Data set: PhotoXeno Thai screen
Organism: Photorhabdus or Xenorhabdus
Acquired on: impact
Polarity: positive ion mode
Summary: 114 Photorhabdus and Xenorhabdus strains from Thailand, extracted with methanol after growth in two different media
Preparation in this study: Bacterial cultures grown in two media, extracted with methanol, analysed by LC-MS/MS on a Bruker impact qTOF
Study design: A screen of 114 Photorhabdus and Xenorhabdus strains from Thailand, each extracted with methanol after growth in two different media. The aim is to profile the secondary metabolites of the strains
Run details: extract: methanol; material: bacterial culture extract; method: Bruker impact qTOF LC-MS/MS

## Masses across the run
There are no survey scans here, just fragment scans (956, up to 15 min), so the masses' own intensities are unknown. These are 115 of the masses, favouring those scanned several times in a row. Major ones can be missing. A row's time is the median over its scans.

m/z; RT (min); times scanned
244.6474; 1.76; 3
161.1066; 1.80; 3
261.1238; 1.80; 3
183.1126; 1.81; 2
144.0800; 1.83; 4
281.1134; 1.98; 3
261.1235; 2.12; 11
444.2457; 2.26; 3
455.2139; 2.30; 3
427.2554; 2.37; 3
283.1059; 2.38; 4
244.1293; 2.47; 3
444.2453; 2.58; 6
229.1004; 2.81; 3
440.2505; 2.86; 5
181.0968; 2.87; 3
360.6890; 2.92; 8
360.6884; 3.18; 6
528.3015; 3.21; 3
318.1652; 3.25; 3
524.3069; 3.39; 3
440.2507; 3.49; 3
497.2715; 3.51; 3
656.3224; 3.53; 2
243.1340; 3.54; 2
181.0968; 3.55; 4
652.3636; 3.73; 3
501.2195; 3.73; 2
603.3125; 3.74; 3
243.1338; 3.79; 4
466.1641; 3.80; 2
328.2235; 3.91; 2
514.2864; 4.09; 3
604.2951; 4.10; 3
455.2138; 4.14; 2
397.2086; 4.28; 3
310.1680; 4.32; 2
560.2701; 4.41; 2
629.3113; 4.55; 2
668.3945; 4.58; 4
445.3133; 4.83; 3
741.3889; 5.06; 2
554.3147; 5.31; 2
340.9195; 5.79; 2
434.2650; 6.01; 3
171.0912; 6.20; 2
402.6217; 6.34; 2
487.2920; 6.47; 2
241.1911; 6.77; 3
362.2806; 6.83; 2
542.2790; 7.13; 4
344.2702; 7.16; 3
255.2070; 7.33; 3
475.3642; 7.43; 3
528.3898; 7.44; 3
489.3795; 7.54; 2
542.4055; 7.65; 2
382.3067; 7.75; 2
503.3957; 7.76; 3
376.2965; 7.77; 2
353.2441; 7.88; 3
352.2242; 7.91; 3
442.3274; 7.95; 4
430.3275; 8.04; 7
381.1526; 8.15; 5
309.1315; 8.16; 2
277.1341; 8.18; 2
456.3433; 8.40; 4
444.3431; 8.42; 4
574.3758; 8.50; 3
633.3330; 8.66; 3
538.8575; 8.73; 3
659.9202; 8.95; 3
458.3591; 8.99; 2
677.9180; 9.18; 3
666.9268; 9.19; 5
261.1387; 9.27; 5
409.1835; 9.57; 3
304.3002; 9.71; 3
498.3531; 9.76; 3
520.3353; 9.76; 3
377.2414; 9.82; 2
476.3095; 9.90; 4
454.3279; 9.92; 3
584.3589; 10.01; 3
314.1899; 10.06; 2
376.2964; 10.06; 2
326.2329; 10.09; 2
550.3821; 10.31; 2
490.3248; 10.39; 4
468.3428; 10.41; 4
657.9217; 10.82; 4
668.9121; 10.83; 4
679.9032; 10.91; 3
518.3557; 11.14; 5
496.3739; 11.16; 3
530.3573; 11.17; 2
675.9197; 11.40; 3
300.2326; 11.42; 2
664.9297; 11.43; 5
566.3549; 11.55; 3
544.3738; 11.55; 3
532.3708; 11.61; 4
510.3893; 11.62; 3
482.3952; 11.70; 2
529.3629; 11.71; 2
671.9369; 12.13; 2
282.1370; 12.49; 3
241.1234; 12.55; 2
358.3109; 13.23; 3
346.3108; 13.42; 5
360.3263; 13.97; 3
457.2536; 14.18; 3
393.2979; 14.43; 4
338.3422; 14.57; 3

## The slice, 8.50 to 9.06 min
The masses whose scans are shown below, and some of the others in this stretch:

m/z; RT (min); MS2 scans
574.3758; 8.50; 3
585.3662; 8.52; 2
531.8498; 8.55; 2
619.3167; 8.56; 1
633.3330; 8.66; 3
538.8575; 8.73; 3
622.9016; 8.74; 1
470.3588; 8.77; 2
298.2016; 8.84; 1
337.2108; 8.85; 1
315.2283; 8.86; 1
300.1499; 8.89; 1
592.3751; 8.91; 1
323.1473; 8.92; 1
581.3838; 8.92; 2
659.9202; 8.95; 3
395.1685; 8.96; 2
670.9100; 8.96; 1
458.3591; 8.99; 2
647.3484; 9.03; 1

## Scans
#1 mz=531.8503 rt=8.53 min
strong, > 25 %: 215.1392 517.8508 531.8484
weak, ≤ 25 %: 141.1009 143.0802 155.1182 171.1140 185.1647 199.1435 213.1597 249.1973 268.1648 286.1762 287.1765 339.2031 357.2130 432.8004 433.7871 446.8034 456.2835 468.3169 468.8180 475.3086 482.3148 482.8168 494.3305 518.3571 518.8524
By mass alone: 143.0802 C6H11N2O2+.

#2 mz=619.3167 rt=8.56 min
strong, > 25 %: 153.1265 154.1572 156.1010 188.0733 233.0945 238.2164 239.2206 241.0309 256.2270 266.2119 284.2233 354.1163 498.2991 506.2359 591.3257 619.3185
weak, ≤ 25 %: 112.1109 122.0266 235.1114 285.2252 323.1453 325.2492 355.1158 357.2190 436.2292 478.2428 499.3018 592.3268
By mass alone: 154.1572 C10H20N+, 112.1109 C7H14N+.

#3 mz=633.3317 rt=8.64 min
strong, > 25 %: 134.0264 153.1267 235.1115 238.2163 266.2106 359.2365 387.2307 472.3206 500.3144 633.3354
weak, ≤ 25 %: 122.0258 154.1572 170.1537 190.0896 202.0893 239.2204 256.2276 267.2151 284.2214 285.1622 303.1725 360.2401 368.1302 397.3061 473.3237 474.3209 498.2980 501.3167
By mass alone: 170.1537 C10H20NO+, 154.1572 C10H20N+.

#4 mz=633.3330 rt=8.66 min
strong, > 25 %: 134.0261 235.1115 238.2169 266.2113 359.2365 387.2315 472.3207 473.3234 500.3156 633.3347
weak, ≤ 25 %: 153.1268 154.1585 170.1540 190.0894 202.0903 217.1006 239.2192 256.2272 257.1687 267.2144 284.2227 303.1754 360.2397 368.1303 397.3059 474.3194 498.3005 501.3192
By mass alone: 170.1540 C10H20NO+, 154.1585 C10H20N+, 153.1268 C10H17O+.

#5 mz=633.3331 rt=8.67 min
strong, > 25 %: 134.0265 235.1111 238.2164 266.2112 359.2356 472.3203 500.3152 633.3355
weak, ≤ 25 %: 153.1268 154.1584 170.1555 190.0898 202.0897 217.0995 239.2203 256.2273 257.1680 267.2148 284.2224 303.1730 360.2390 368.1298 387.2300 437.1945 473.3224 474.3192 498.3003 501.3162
By mass alone: 154.1584 C10H20N+, 153.1268 C10H17O+.

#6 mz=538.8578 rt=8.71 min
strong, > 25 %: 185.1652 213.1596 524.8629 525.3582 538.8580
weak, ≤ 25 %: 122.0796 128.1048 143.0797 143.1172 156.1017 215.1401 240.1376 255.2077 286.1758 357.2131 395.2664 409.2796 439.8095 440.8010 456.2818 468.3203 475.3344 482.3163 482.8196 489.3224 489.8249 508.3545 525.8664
By mass alone: 156.1017 C8H14NO2+, 122.0796 C4H12NO3+.

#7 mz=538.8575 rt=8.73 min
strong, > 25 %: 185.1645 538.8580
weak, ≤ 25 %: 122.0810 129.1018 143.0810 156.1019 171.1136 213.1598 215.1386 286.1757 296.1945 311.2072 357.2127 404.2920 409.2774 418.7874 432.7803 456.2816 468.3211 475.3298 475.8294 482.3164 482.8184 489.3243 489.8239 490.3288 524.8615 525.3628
By mass alone: 156.1019 C8H14NO2+, 122.0810 C4H12NO3+.

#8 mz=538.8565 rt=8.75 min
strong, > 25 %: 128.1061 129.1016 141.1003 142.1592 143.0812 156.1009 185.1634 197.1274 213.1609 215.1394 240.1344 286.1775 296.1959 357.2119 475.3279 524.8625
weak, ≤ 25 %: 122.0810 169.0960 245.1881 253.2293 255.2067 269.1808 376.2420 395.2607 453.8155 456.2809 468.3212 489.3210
By mass alone: 142.1592 C9H20N+, 122.0810 C4H12NO3+.

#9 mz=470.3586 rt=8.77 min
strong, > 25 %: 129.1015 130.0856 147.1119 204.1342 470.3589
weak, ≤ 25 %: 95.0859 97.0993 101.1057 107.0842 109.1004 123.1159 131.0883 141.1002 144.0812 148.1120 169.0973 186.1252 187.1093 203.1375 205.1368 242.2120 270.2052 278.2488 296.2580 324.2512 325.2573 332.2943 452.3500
C25H48N3O5+; most likely C25H47N3O5 as [M+H]+. No structure assigned.
Peaks:
470.3589 C25H48N3O5+ precursor
324.2512 C19H34NO3+ (loss of C6H14N2O2)
296.2580 C18H34NO2+ (loss of C7H14N2O3)
270.2052 C15H28NO3+
203.1375 C9H19N2O3+
186.1252 C13H16N+
148.1120 C10H14N+
147.1119 C6H15N2O2+
130.0856 C6H12NO2+
101.1057 C5H13N2+

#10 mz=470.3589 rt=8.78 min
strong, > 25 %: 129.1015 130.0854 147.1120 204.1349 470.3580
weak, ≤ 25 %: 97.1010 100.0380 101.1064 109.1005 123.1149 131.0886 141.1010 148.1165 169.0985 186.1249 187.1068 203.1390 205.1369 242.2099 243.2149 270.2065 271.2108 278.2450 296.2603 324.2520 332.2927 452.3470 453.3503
C25H48N3O5+; most likely C25H47N3O5 as [M+H]+. No structure assigned.
Peaks:
470.3580 C25H48N3O5+ precursor
452.3470 C25H46N3O4+ (loss of H2O)
332.2927 C22H38NO+ (loss of C3H10N2O4)
324.2520 C19H34NO3+ (loss of C6H14N2O2)
278.2450 C18H32NO+ (loss of C7H16N2O4)
270.2065 C15H28NO3+
242.2099 C14H28NO2+
203.1390 C9H19N2O3+
187.1068 C8H15N2O3+
147.1120 C6H15N2O2+
141.1010 C7H13N2O+
130.0854 C6H12NO2+
123.1149 C9H15+
101.1064 C5H13N2+

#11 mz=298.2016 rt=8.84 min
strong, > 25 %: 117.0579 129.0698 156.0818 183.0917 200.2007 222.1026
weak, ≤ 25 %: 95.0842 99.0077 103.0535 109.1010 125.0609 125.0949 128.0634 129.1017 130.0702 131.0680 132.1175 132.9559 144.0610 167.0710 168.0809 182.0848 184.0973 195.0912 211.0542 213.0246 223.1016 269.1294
Ion formula C16H28NO4+; adduct and structure open. Another ion of the same compound would help confirm this. Some main peaks are unassigned, so the spectrum may be mixed.

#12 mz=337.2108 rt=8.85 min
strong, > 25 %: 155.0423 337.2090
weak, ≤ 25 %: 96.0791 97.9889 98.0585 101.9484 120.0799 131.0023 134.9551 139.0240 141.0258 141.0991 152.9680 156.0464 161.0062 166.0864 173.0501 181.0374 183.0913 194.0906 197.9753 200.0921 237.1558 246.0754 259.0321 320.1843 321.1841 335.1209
[M+Na]+ of C16H30N2O4; a weak lead is Asn-C12:0, CCCCCCCCCCCC(=O)NC(CC(N)=O)C(=O)O or something close to it. Class: Carboxylic acids and derivatives.
Chance of each structure for C16H30N2O4 [M+Na]+:
0.23 Asn-C12:0, CCCCCCCCCCCC(=O)NC(CC(N)=O)C(=O)O
0.77 none of these
Peaks:
337.2090 C16H30N2NaO4+ precursor
237.1558 C11H22N2NaO2+ (loss of C5H8O2)
155.0423 C4H8N2NaO3+ (loss of C12H22O)
141.0991 C5H14N2NaO+ (loss of C11H16O3)
141.0258 C3H6N2NaO3+ (loss of C13H24O)
120.0799 C8H10N+
98.0585 C5H8NO+
96.0791 C6H10N+

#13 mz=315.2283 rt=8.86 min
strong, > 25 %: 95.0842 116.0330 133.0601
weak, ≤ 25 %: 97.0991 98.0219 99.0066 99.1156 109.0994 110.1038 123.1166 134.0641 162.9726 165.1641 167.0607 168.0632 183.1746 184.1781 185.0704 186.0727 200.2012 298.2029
Comes out with scan 12, and together they fit one molecule, C16H30N2O4, as [M+Na]+ there and [M+H]+ here. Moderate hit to Asn-C12:0, CCCCCCCCCCCC(=O)NC(CC(N)=O)C(=O)O; C16H30N2O4 as [M+H]+. The formula is firmer than the structure. Chain isomers are possible.
Peaks:
133.0601 C4H9N2O3+ (loss of C12H22O)
123.1166 C9H15+ (loss of C7H16N2O4)
116.0330 C4H6NO3+ (loss of C12H25NO)
109.0994 C8H13+
99.0066 C4H3O3+
98.0219 C4H4NO2+
95.0842 C7H11+

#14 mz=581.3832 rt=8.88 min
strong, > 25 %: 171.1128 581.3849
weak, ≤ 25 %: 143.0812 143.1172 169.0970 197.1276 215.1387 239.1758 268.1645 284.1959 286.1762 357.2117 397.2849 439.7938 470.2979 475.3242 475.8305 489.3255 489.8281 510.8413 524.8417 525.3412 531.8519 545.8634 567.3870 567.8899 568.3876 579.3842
No annotation.

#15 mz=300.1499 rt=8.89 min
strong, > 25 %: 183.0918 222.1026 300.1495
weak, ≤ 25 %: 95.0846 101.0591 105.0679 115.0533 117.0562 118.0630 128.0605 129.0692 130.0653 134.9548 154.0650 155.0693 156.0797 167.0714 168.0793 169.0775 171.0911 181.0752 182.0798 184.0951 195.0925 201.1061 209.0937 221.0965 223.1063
C20H18N3+; most likely C20H17N3 as [M+H]+. No structure assigned.
Chance of each structure for C20H17N3 [M+H]+:
0.22 c1ccc(Cc2cnc(Cc3c[nH]c4ccccc34)cn2)cc1 (in silico)
0.78 none of these
Peaks:
300.1495 C20H18N3+ precursor
222.1026 C14H12N3+ (loss of C6H6)
183.0918 C12H11N2+ (loss of C8H7N)
168.0793 C12H10N+ (loss of C8H8N2)
156.0797 C11H10N+ (loss of C9H8N2)
154.0650 C11H8N+ (loss of C9H10N2)
130.0653 C9H8N+ (loss of C11H10N2)
129.0692 C10H9+ (loss of C10H9N3)
128.0605 C10H8+•
117.0562 C8H7N+•

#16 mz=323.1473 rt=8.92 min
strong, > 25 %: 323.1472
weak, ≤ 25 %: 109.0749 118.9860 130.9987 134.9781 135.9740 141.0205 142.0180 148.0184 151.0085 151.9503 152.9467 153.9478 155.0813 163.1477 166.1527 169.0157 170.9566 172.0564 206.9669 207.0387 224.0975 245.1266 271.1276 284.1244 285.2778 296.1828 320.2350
By mass alone: 163.1477 C12H19+, 109.0749 C6H9N2+.

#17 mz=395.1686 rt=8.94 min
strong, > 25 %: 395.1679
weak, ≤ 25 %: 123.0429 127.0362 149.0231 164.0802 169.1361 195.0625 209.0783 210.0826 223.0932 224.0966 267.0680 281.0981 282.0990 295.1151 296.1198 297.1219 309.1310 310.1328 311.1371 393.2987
Ion formula C18H28NaO8+; adduct and structure open.
Peaks:
395.1679 C18H28NaO8+ precursor
223.0932 C10H16NaO4+ (loss of C8H12O4)
149.0231 C8H5O3+

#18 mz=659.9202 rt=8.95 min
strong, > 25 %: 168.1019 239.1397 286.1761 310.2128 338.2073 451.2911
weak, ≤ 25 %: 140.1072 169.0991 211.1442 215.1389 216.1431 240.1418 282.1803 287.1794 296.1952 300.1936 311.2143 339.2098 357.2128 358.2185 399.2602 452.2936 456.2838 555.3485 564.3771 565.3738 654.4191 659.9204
By mass alone: 168.1019 C9H14NO2+, 140.1072 C8H14NO+.

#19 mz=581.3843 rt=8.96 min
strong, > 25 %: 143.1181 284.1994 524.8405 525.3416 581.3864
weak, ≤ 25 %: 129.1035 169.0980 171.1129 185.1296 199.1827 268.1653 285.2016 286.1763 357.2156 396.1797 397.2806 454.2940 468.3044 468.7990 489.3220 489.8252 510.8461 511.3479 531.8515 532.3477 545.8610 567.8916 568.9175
By mass alone: 143.1181 C7H15N2O+.

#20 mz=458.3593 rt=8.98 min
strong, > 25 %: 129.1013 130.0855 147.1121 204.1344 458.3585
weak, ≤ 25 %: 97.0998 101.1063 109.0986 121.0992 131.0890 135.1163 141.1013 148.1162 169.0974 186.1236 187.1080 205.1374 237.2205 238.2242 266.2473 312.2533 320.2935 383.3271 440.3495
C24H48N3O5+; most likely C24H47N3O5 as [M+H]+. No structure assigned.
Chance of each structure for C24H47N3O5 [M+H]+:
0.20 CCCCCCCCCCCCCC(O)CC(=O)NCC(=O)NC(CCCCN)C(=O)O (in silico)
0.80 none of these
Peaks:
458.3585 C24H48N3O5+ precursor
266.2473 C17H32NO+ (loss of C7H16N2O4)
237.2205 C16H29O+
187.1080 C11H13N3+•
147.1121 C6H15N2O2+
141.1013 C7H13N2O+
130.0855 C6H12NO2+
101.1063 C5H13N2+

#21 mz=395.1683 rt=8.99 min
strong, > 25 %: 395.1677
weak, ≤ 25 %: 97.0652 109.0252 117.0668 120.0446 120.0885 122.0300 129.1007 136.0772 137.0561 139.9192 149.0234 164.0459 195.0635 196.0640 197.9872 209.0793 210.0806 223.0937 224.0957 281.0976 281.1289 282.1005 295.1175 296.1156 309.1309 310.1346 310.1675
C18H28NaO8+; most likely C18H28O8 as [M+Na]+. No structure assigned. Class: Carboxylic acids and derivatives.
Chance of each structure for C18H28O8 [M+Na]+:
0.15 CC1CCCC(=O)OC(C)CC(=O)OC(C)CC(=O)OC(C)CC(=O)O1 (in silico)
0.85 none of these
Peaks:
395.1677 C18H28NaO8+ precursor
295.1175 C15H19O6+
281.0976 C12H18NaO6+ (loss of C6H10O2)
209.0793 C11H13O4+ (loss of C7H15NaO4)
195.0635 C10H11O4+
149.0234 C8H5O3+

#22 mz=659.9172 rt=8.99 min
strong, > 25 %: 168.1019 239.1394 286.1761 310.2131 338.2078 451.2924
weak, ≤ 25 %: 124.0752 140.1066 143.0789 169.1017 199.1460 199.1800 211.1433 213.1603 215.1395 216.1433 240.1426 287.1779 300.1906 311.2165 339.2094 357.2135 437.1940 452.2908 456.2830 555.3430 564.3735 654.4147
By mass alone: 168.1019 C9H14NO2+, 140.1066 C8H14NO+.

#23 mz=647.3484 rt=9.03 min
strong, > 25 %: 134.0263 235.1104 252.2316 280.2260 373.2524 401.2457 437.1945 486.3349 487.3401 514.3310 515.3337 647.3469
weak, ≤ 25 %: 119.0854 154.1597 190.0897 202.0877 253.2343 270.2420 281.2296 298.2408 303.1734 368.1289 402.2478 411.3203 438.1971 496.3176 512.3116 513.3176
By mass alone: 119.0854 C9H11+.

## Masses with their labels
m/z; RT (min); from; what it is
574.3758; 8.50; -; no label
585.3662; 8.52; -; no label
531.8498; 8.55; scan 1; no label
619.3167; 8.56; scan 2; no label
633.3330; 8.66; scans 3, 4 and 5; no label
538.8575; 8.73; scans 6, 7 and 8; no label
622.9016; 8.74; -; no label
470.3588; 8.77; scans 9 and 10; probably C25H47N3O5 [M+H]+
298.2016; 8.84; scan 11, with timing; probably [M+H-NH3]+ of the molecule that gives 315.2283 (tentatively Asn-C12:0 or an isomer)
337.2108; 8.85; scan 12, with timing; probably [M+Na]+ of the molecule that gives 315.2283 (tentatively Asn-C12:0 or an isomer)
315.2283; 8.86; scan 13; tentatively Asn-C12:0 or an isomer, C16H30N2O4 [M+H]+
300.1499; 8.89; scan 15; probably C20H17N3 [M+H]+
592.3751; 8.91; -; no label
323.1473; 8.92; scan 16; no label
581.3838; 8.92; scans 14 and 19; no label
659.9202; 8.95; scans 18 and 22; no label
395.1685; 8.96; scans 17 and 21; probably C18H28O8 [M+Na]+
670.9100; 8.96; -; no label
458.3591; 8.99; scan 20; probably C24H47N3O5 [M+H]+
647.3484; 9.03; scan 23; no label

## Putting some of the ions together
- At 8.86 min, 3 masses probably come from one molecule, tentatively Asn-C12:0 or an isomer (C16H30N2O4): 315.2283 [M+H]+, 337.2108 [M+Na]+ and 298.2016 [M+H-NH3]+.